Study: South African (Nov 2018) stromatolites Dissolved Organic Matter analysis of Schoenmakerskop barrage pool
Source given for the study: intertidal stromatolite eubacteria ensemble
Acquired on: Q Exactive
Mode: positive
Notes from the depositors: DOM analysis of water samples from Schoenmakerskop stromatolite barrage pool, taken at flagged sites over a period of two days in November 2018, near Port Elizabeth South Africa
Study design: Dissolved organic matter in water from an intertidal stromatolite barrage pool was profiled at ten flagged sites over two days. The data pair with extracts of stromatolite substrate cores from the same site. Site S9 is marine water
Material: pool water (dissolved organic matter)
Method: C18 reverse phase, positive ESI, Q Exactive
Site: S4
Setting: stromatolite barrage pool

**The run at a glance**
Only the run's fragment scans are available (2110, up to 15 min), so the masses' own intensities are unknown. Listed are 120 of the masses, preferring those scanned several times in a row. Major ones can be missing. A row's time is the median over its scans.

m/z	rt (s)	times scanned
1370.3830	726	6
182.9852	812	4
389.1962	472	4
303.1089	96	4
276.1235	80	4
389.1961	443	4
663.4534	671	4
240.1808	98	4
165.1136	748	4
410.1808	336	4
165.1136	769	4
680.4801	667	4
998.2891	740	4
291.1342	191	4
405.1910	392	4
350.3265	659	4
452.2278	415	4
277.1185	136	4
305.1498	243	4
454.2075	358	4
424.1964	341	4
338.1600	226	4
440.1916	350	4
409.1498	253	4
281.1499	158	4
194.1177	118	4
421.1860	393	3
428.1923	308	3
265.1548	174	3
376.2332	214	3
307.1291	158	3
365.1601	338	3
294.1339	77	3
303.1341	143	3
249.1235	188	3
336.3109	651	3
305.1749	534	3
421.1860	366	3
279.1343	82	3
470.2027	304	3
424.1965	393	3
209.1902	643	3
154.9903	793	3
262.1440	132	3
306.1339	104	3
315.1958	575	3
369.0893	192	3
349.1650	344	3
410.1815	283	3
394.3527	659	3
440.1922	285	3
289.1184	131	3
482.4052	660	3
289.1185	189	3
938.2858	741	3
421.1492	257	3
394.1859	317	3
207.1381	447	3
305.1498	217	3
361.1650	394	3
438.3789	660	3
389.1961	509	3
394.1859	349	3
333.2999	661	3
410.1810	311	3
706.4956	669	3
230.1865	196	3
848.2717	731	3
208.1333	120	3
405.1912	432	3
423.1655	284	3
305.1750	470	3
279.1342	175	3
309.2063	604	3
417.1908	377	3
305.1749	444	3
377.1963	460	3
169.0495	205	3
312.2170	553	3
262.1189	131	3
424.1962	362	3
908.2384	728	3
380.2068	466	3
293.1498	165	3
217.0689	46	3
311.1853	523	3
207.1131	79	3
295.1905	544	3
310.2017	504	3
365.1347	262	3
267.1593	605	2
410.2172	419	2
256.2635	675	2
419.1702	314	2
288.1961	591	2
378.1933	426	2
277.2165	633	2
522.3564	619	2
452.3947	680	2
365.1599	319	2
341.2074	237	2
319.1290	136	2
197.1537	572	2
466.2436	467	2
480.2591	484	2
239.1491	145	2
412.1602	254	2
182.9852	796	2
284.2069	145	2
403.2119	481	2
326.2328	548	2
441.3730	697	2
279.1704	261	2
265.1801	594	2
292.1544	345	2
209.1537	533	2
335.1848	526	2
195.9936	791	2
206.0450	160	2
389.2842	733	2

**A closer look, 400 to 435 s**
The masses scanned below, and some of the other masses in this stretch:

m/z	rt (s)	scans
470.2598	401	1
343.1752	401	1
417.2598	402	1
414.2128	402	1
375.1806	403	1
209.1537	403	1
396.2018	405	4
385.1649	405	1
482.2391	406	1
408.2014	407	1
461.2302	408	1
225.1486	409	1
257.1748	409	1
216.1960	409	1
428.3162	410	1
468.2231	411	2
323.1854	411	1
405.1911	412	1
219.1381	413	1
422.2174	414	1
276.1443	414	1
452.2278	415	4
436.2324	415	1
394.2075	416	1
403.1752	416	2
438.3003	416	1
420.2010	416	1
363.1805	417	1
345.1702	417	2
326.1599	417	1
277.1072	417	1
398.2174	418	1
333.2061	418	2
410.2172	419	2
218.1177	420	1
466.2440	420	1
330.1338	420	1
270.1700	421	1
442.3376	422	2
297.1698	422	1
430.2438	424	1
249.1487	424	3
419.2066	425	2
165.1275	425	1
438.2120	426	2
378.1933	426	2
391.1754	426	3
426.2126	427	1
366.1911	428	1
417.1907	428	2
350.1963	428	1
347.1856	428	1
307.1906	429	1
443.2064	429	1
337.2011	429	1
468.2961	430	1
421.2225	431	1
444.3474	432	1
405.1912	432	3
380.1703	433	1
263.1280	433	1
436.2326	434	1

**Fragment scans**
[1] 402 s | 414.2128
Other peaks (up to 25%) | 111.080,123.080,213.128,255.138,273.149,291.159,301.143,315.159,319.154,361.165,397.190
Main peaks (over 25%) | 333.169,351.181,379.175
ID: Ion C20H32NO8+, likely [M+NH4]+ of C20H28O8; structure open.
Annotated peaks:
- 111.080: C7H11O+
- 213.128: C15H17O+
- 255.138: C17H19O2+
- 273.149: C17H21O3+
- 291.159: C17H23O4+
- 301.143: C18H21O4+
- 315.159: C19H23O4+
- 319.154: C18H23O5+
- 333.169: C19H25O5+
- 351.181: C19H27O6+
- 361.165: C20H25O6+
- 379.175: C20H27O7+

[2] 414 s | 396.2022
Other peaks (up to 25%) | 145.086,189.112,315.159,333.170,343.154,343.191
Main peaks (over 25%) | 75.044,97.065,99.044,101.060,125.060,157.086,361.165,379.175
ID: Ion C20H30NO7+, likely [M+NH4]+ of C20H26O7; structure open.
Annotated peaks:
- 75.044: C3H7O2+
- 97.065: C6H9O+
- 99.044: C5H7O2+
- 101.060: C5H9O2+
- 125.060: C7H9O2+
- 145.086: C7H13O3+
- 157.086: C8H13O3+
- 189.112: C9H17O4+
- 315.159: C19H23O4+
- 333.170: C19H25O5+
- 343.154: C20H23O5+
- 361.165: C20H25O6+
- 379.175: C20H27O7+

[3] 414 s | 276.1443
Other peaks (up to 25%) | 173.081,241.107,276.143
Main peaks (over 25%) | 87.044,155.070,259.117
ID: The ion is C12H22NO6+.
Annotated peaks:
- 87.044: C4H7O2+
- 155.070: C8H11O3+
- 173.081: C8H13O4+
- 241.107: C12H17O5+
- 259.117: C12H19O6+
- 276.143: precursor

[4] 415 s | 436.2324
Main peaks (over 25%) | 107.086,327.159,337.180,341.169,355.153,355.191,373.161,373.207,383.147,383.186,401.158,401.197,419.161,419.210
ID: Ion C23H34NO7+, likely [M+NH4]+ of C23H30O7; structure open.
Annotated peaks:
- 107.086: C8H11+
- 327.159: C20H23O4+
- 337.180: C22H25O3+
- 355.153: C21H23O5+
- 355.191: C22H27O4+
- 383.186: C23H27O5+
- 401.197: C23H29O6+

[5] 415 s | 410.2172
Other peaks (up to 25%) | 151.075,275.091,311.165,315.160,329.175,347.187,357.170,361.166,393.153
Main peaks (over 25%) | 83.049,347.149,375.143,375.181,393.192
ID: Ion C21H32NO7+, likely [M+NH4]+ of C21H28O7; structure open.
Annotated peaks:
- 83.049: C5H7O+
- 151.075: C9H11O2+
- 311.165: C20H23O3+
- 315.160: C19H23O4+
- 329.175: C20H25O4+
- 347.149: C19H23O6+
- 357.170: C21H25O5+
- 361.166: C20H25O6+
- 375.181: C21H27O6+

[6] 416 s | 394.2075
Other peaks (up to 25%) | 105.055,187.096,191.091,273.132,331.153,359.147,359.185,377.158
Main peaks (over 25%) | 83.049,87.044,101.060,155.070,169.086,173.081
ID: Ion C17H32NO9+, likely [M+NH4]+ of C17H28O9; structure open. Likely class: Carboxylic acids and derivatives.
Annotated peaks:
- 83.049: C5H7O+
- 87.044: C4H7O2+
- 101.060: C5H9O2+
- 105.055: C4H9O3+
- 155.070: C8H11O3+
- 169.086: C9H13O3+
- 173.081: C8H13O4+
- 187.096: C9H15O4+
- 191.091: C8H15O5+
- 273.132: C13H21O6+
Candidates for C17H28O9 [M+NH4]+, with the chance of each:
- CCC(O)CC(=O)OC(C)CC(=O)OC(C)CC(=O)OC(C)CC(=O)O (in silico): 0.09
- COC(=O)CC(C)OC(=O)CC(C)OC(=O)CC(C)OC(=O)CC(C)O (in silico): 0.03
- something else: 0.88

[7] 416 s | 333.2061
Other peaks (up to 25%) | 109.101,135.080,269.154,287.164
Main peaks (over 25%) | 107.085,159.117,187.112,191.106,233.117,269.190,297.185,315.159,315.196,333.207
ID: The ion is C20H29O4+.
Annotated peaks:
- 107.085: C8H11+
- 109.101: C8H13+
- 159.117: C12H15+
- 187.112: C13H15O+
- 191.106: C12H15O2+
- 233.117: C14H17O3+
- 269.154: C18H21O2+
- 269.190: C19H25O+
- 287.164: C18H23O3+
- 297.185: C20H25O2+
- 315.196: C20H27O3+
- 333.207: precursor

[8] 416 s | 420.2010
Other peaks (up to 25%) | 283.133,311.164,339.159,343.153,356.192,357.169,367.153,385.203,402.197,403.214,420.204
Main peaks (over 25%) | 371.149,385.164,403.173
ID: Ion C22H30NO7+, likely [M+NH4]+ of C22H26O7; structure open.
Annotated peaks:
- 283.133: C18H19O3+
- 311.164: C20H23O3+
- 339.159: C21H23O4+
- 343.153: C20H23O5+
- 357.169: C21H25O5+
- 367.153: C22H23O5+
- 371.149: C21H23O6+
- 385.164: C22H25O6+
- 420.204: precursor

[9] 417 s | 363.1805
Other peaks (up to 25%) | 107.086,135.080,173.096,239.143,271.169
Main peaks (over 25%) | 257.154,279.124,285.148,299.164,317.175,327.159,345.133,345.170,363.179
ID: The ion is C20H27O6+.
Annotated peaks:
- 107.086: C8H11+
- 173.096: C12H13O+
- 239.143: C17H19O+
- 257.154: C17H21O2+
- 271.169: C18H23O2+
- 279.124: C15H19O5+
- 285.148: C18H21O3+
- 299.164: C19H23O3+
- 317.175: C19H25O4+
- 327.159: C20H23O4+
- 345.170: C20H25O5+
- 363.179: precursor

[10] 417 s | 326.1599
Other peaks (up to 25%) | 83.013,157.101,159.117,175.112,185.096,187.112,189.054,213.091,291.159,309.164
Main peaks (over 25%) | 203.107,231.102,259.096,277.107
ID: Ion C16H24NO6+, likely [M+NH4]+ of C16H20O6; structure open.
Annotated peaks:
- 83.013: C4H3O2+
- 157.101: C12H13+
- 159.117: C12H15+
- 175.112: C12H15O+
- 185.096: C13H13O+
- 187.112: C13H15O+
- 203.107: C13H15O2+
- 213.091: C14H13O2+
- 231.102: C14H15O3+
- 259.096: C15H15O4+
- 277.107: C15H17O5+
Candidates for C16H20O6 [M+NH4]+, with the chance of each:
- COC1OC(=O)CC2C3CCCC4(C)C(=O)OC(C34)C3OC123: 0.23
- COC1OC(=O)C=C2C3CCCC4(C)C(=O)OC(C(O)C21)C34: 0.03
- something else: 0.74

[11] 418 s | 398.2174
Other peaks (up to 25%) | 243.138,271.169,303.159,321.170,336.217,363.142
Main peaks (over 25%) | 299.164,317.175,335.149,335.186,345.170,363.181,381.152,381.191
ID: The ion is C20H32NO7+.
Annotated peaks:
- 271.169: C18H23O2+
- 299.164: C19H23O3+
- 303.159: C18H23O4+
- 317.175: C19H25O4+
- 321.170: C18H25O5+
- 335.149: C18H23O6+
- 335.186: C19H27O5+
- 336.217: C19H30NO4+
- 345.170: C20H25O5+
- 363.181: C20H27O6+
- 381.191: C20H29O7+

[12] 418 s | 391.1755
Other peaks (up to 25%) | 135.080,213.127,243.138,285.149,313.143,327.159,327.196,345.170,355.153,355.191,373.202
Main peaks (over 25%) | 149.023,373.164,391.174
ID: The ion is C21H27O7+.
Annotated peaks:
- 149.023: C8H5O3+
- 213.127: C15H17O+
- 243.138: C16H19O2+
- 285.149: C18H21O3+
- 313.143: C19H21O4+
- 327.159: C20H23O4+
- 345.170: C20H25O5+
- 355.153: C21H23O5+
- 373.164: C21H25O6+
- 391.174: precursor

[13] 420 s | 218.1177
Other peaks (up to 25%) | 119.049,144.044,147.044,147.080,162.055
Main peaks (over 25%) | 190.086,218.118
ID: Ion C13H16NO2+, likely [M+H]+ of C13H15NO2; structure open.
Annotated peaks:
- 144.044: C9H6NO+
- 147.044: C9H7O2+
- 147.080: C10H11O+
- 162.055: C9H8NO2+
- 190.086: C11H12NO2+
- 218.118: precursor
Candidates for C13H15NO2 [M+H]+, with the chance of each:
- 2,4-diethoxyquinoline, CCOc1cc(OCC)c2ccccc2n1: 0.22
- something else: 0.78

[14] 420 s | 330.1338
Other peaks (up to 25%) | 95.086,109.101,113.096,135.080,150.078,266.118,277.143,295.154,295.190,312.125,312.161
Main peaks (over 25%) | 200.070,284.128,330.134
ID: The ion is C18H20NO5+.
Annotated peaks:
- 95.086: C7H11+
- 109.101: C8H13+
- 113.096: C7H13O+
- 200.070: C12H10NO2+
- 266.118: C17H16NO2+
- 284.128: C17H18NO3+
- 330.134: precursor

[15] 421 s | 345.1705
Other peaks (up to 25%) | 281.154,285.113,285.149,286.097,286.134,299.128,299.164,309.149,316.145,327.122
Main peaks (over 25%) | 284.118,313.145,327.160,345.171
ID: The ion is C20H25O5+.
Annotated peaks:
- 281.154: C19H21O2+
- 285.113: C17H17O4+
- 285.149: C18H21O3+
- 299.128: C18H19O4+
- 299.164: C19H23O3+
- 309.149: C20H21O3+
- 313.145: C19H21O4+
- 327.160: C20H23O4+
- 345.171: precursor

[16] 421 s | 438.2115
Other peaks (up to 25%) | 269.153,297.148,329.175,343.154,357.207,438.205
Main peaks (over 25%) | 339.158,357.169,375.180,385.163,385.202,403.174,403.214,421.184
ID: Ion C22H32NO8+, likely [M+NH4]+ of C22H28O8; structure open.
Annotated peaks:
- 269.153: C18H21O2+
- 297.148: C19H21O3+
- 329.175: C20H25O4+
- 339.158: C21H23O4+
- 343.154: C20H23O5+
- 357.169: C21H25O5+
- 375.180: C21H27O6+
- 403.174: C22H27O7+

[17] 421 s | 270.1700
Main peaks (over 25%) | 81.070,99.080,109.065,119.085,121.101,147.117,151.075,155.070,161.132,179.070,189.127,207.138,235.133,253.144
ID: Ion C14H24NO4+, likely [M+NH4]+ of C14H20O4; structure open.
Annotated peaks:
- 81.070: C6H9+
- 99.080: C6H11O+
- 109.065: C7H9O+
- 119.085: C9H11+
- 147.117: C11H15+
- 151.075: C9H11O2+
- 155.070: C8H11O3+
- 161.132: C12H17+
- 189.127: C13H17O+
- 207.138: C13H19O2+
- 235.133: C14H19O3+
- 253.144: C14H21O4+

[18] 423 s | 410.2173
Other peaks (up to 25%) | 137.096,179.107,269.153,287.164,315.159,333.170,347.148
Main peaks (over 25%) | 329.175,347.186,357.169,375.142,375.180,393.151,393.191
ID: Ion C21H32NO7+, likely [M+NH4]+ of C21H28O7; structure open.
Annotated peaks:
- 137.096: C9H13O+
- 179.107: C11H15O2+
- 269.153: C18H21O2+
- 287.164: C18H23O3+
- 315.159: C19H23O4+
- 329.175: C20H25O4+
- 333.170: C19H25O5+
- 347.148: C19H23O6+
- 347.186: C20H27O5+
- 357.169: C21H25O5+
- 375.180: C21H27O6+
- 393.191: C21H29O7+

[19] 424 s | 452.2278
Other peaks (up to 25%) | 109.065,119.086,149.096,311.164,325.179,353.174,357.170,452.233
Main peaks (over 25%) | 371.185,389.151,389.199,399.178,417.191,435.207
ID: Ion C23H34NO8+, likely [M+NH4]+ of C23H30O8; structure open.
Annotated peaks:
- 109.065: C7H9O+
- 119.086: C9H11+
- 149.096: C10H13O+
- 311.164: C20H23O3+
- 325.179: C21H25O3+
- 353.174: C22H25O4+
- 357.170: C21H25O5+
- 371.185: C22H27O5+
- 417.191: C23H29O7+
- 452.233: precursor

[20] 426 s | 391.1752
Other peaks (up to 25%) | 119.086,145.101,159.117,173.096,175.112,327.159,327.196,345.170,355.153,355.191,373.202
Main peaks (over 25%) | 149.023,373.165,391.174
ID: The ion is C21H27O7+.
Annotated peaks:
- 119.086: C9H11+
- 145.101: C11H13+
- 149.023: C8H5O3+
- 159.117: C12H15+
- 173.096: C12H13O+
- 175.112: C12H15O+
- 327.159: C20H23O4+
- 345.170: C20H25O5+
- 355.153: C21H23O5+
- 373.165: C21H25O6+
- 391.174: precursor

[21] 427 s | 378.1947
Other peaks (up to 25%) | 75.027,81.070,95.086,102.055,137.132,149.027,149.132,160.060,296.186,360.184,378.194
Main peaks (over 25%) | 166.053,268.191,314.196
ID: Ion C17H32NO6S+, likely [M+H]+ of C17H31NO6S; structure open. Likely class: Carboxylic acids and derivatives.
Annotated peaks:
- 75.027: C3H7S+
- 81.070: C6H9+
- 95.086: C7H11+
- 102.055: C4H8NO2+
- 137.132: C10H17+
- 149.027: C5H9O3S+
- 149.132: C11H17+
- 160.060: C6H10NO4+
- 166.053: C5H12NO3S+
- 268.191: C15H26NO3+
- 296.186: C16H26NO4+
- 314.196: C16H28NO5+
- 360.184: C17H30NO5S+
- 378.194: precursor

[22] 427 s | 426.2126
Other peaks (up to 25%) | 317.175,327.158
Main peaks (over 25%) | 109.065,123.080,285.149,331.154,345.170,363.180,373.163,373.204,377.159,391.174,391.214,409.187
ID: Ion C21H32NO8+, likely [M+NH4]+ of C21H28O8; structure open.
Annotated peaks:
- 109.065: C7H9O+
- 285.149: C18H21O3+
- 317.175: C19H25O4+
- 327.158: C20H23O4+
- 331.154: C19H23O5+
- 345.170: C20H25O5+
- 363.180: C20H27O6+
- 377.159: C20H25O7+
- 391.174: C21H27O7+

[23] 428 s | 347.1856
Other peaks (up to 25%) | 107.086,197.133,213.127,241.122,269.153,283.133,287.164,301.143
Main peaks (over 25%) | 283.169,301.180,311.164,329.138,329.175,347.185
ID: The ion is C20H27O5+.
Annotated peaks:
- 107.086: C8H11+
- 197.133: C15H17+
- 213.127: C15H17O+
- 241.122: C16H17O2+
- 269.153: C18H21O2+
- 283.133: C18H19O3+
- 283.169: C19H23O2+
- 287.164: C18H23O3+
- 301.143: C18H21O4+
- 301.180: C19H25O3+
- 311.164: C20H23O3+
- 329.175: C20H25O4+
- 347.185: precursor

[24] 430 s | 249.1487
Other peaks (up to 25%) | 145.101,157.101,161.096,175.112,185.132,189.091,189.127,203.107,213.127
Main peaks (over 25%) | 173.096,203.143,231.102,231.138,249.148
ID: Ion C15H21O3+, likely [M+H]+ of C15H20O3; structure open. Likely class: Prenol lipids.
Annotated peaks:
- 145.101: C11H13+
- 157.101: C12H13+
- 161.096: C11H13O+
- 173.096: C12H13O+
- 175.112: C12H15O+
- 185.132: C14H17+
- 189.091: C12H13O2+
- 189.127: C13H17O+
- 203.107: C13H15O2+
- 203.143: C14H19O+
- 213.127: C15H17O+
- 231.138: C15H19O2+
- 249.148: precursor

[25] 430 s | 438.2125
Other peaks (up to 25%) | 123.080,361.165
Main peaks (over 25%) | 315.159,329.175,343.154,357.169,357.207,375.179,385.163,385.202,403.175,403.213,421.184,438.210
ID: Ion C22H32NO8+, likely [M+NH4]+ of C22H28O8; structure open.
Annotated peaks:
- 315.159: C19H23O4+
- 329.175: C20H25O4+
- 343.154: C20H23O5+
- 357.169: C21H25O5+
- 361.165: C20H25O6+
- 403.175: C22H27O7+
- 438.210: precursor

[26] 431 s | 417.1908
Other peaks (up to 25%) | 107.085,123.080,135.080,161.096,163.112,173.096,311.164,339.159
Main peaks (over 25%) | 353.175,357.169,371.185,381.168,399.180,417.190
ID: The ion is C23H29O7+.
Annotated peaks:
- 107.085: C8H11+
- 161.096: C11H13O+
- 163.112: C11H15O+
- 173.096: C12H13O+
- 311.164: C20H23O3+
- 339.159: C21H23O4+
- 353.175: C22H25O4+
- 357.169: C21H25O5+
- 371.185: C22H27O5+
- 399.180: C23H27O6+
- 417.190: precursor

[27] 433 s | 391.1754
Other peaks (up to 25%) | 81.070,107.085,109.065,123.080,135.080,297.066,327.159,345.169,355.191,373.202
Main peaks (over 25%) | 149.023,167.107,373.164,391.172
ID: Ion C21H27O7+, likely [M+H]+ of C21H26O7; structure open.
Annotated peaks:
- 81.070: C6H9+
- 107.085: C8H11+
- 109.065: C7H9O+
- 149.023: C8H5O3+
- 167.107: C10H15O2+
- 327.159: C20H23O4+
- 345.169: C20H25O5+
- 373.164: C21H25O6+
- 391.172: precursor

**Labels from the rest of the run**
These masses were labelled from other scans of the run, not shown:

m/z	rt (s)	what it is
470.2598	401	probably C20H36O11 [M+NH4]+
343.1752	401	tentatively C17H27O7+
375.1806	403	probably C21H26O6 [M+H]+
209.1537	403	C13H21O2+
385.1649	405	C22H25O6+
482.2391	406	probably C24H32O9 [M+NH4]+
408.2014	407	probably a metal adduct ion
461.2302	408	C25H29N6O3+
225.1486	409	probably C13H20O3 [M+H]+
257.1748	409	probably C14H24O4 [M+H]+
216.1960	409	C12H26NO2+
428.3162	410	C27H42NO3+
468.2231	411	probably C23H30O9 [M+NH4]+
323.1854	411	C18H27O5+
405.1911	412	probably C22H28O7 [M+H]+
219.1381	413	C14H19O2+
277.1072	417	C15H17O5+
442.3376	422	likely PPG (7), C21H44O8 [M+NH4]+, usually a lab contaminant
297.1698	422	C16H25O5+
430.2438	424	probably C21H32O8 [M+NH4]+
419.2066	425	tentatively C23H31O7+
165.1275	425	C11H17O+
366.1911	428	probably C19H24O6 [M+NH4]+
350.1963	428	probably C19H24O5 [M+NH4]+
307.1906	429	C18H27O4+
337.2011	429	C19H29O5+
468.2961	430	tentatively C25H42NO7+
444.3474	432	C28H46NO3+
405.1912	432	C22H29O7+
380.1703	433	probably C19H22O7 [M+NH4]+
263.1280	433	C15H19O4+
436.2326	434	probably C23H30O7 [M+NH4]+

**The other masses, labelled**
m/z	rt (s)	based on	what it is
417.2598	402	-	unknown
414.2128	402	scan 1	probably C20H28O8 [M+NH4]+
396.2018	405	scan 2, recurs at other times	probably C20H26O7 [M+NH4]+ (perhaps background, or a peak's tail)
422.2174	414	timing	probably [M+NH4]+ of the molecule that gives 405.1911 (C22H28O7)
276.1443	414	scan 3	C12H22NO6+
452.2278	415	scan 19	probably C23H30O8 [M+NH4]+
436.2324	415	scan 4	probably C23H30O7 [M+NH4]+
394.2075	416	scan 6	probably C17H28O9 [M+NH4]+
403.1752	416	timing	probably [M+H]+ of the molecule that gives 420.2010 (C22H26O7)
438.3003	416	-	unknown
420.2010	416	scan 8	probably C22H26O7 [M+NH4]+
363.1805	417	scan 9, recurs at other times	C20H27O6+ (perhaps background, or a peak's tail)
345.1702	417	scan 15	C20H25O5+
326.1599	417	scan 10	probably C16H20O6 [M+NH4]+
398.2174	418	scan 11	C20H32NO7+
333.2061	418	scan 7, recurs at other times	C20H29O4+ (perhaps background, or a peak's tail)
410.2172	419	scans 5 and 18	probably C21H28O7 [M+NH4]+
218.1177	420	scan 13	probably C13H15NO2 [M+H]+
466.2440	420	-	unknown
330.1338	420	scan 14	C18H20NO5+
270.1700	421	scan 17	probably C14H20O4 [M+NH4]+
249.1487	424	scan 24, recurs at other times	probably C15H20O3 [M+H]+ (perhaps background, or a peak's tail)
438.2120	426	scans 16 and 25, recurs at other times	probably C22H28O8 [M+NH4]+ (perhaps background, or a peak's tail)
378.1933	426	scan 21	probably C17H31NO6S [M+H]+
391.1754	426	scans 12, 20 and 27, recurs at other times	probably C21H26O7 [M+H]+ (perhaps background, or a peak's tail)
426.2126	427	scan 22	probably C21H28O8 [M+NH4]+
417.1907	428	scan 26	C23H29O7+
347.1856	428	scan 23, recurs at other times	C20H27O5+ (perhaps background, or a peak's tail)
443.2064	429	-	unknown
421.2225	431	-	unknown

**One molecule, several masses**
- At 412 s, 2 masses probably come from one molecule, C22H28O7: 405.1911 [M+H]+ and 422.2174 [M+NH4]+.
- At 416 s, 2 masses probably come from one molecule, C22H26O7: 420.2010 [M+NH4]+ and 403.1752 [M+H]+.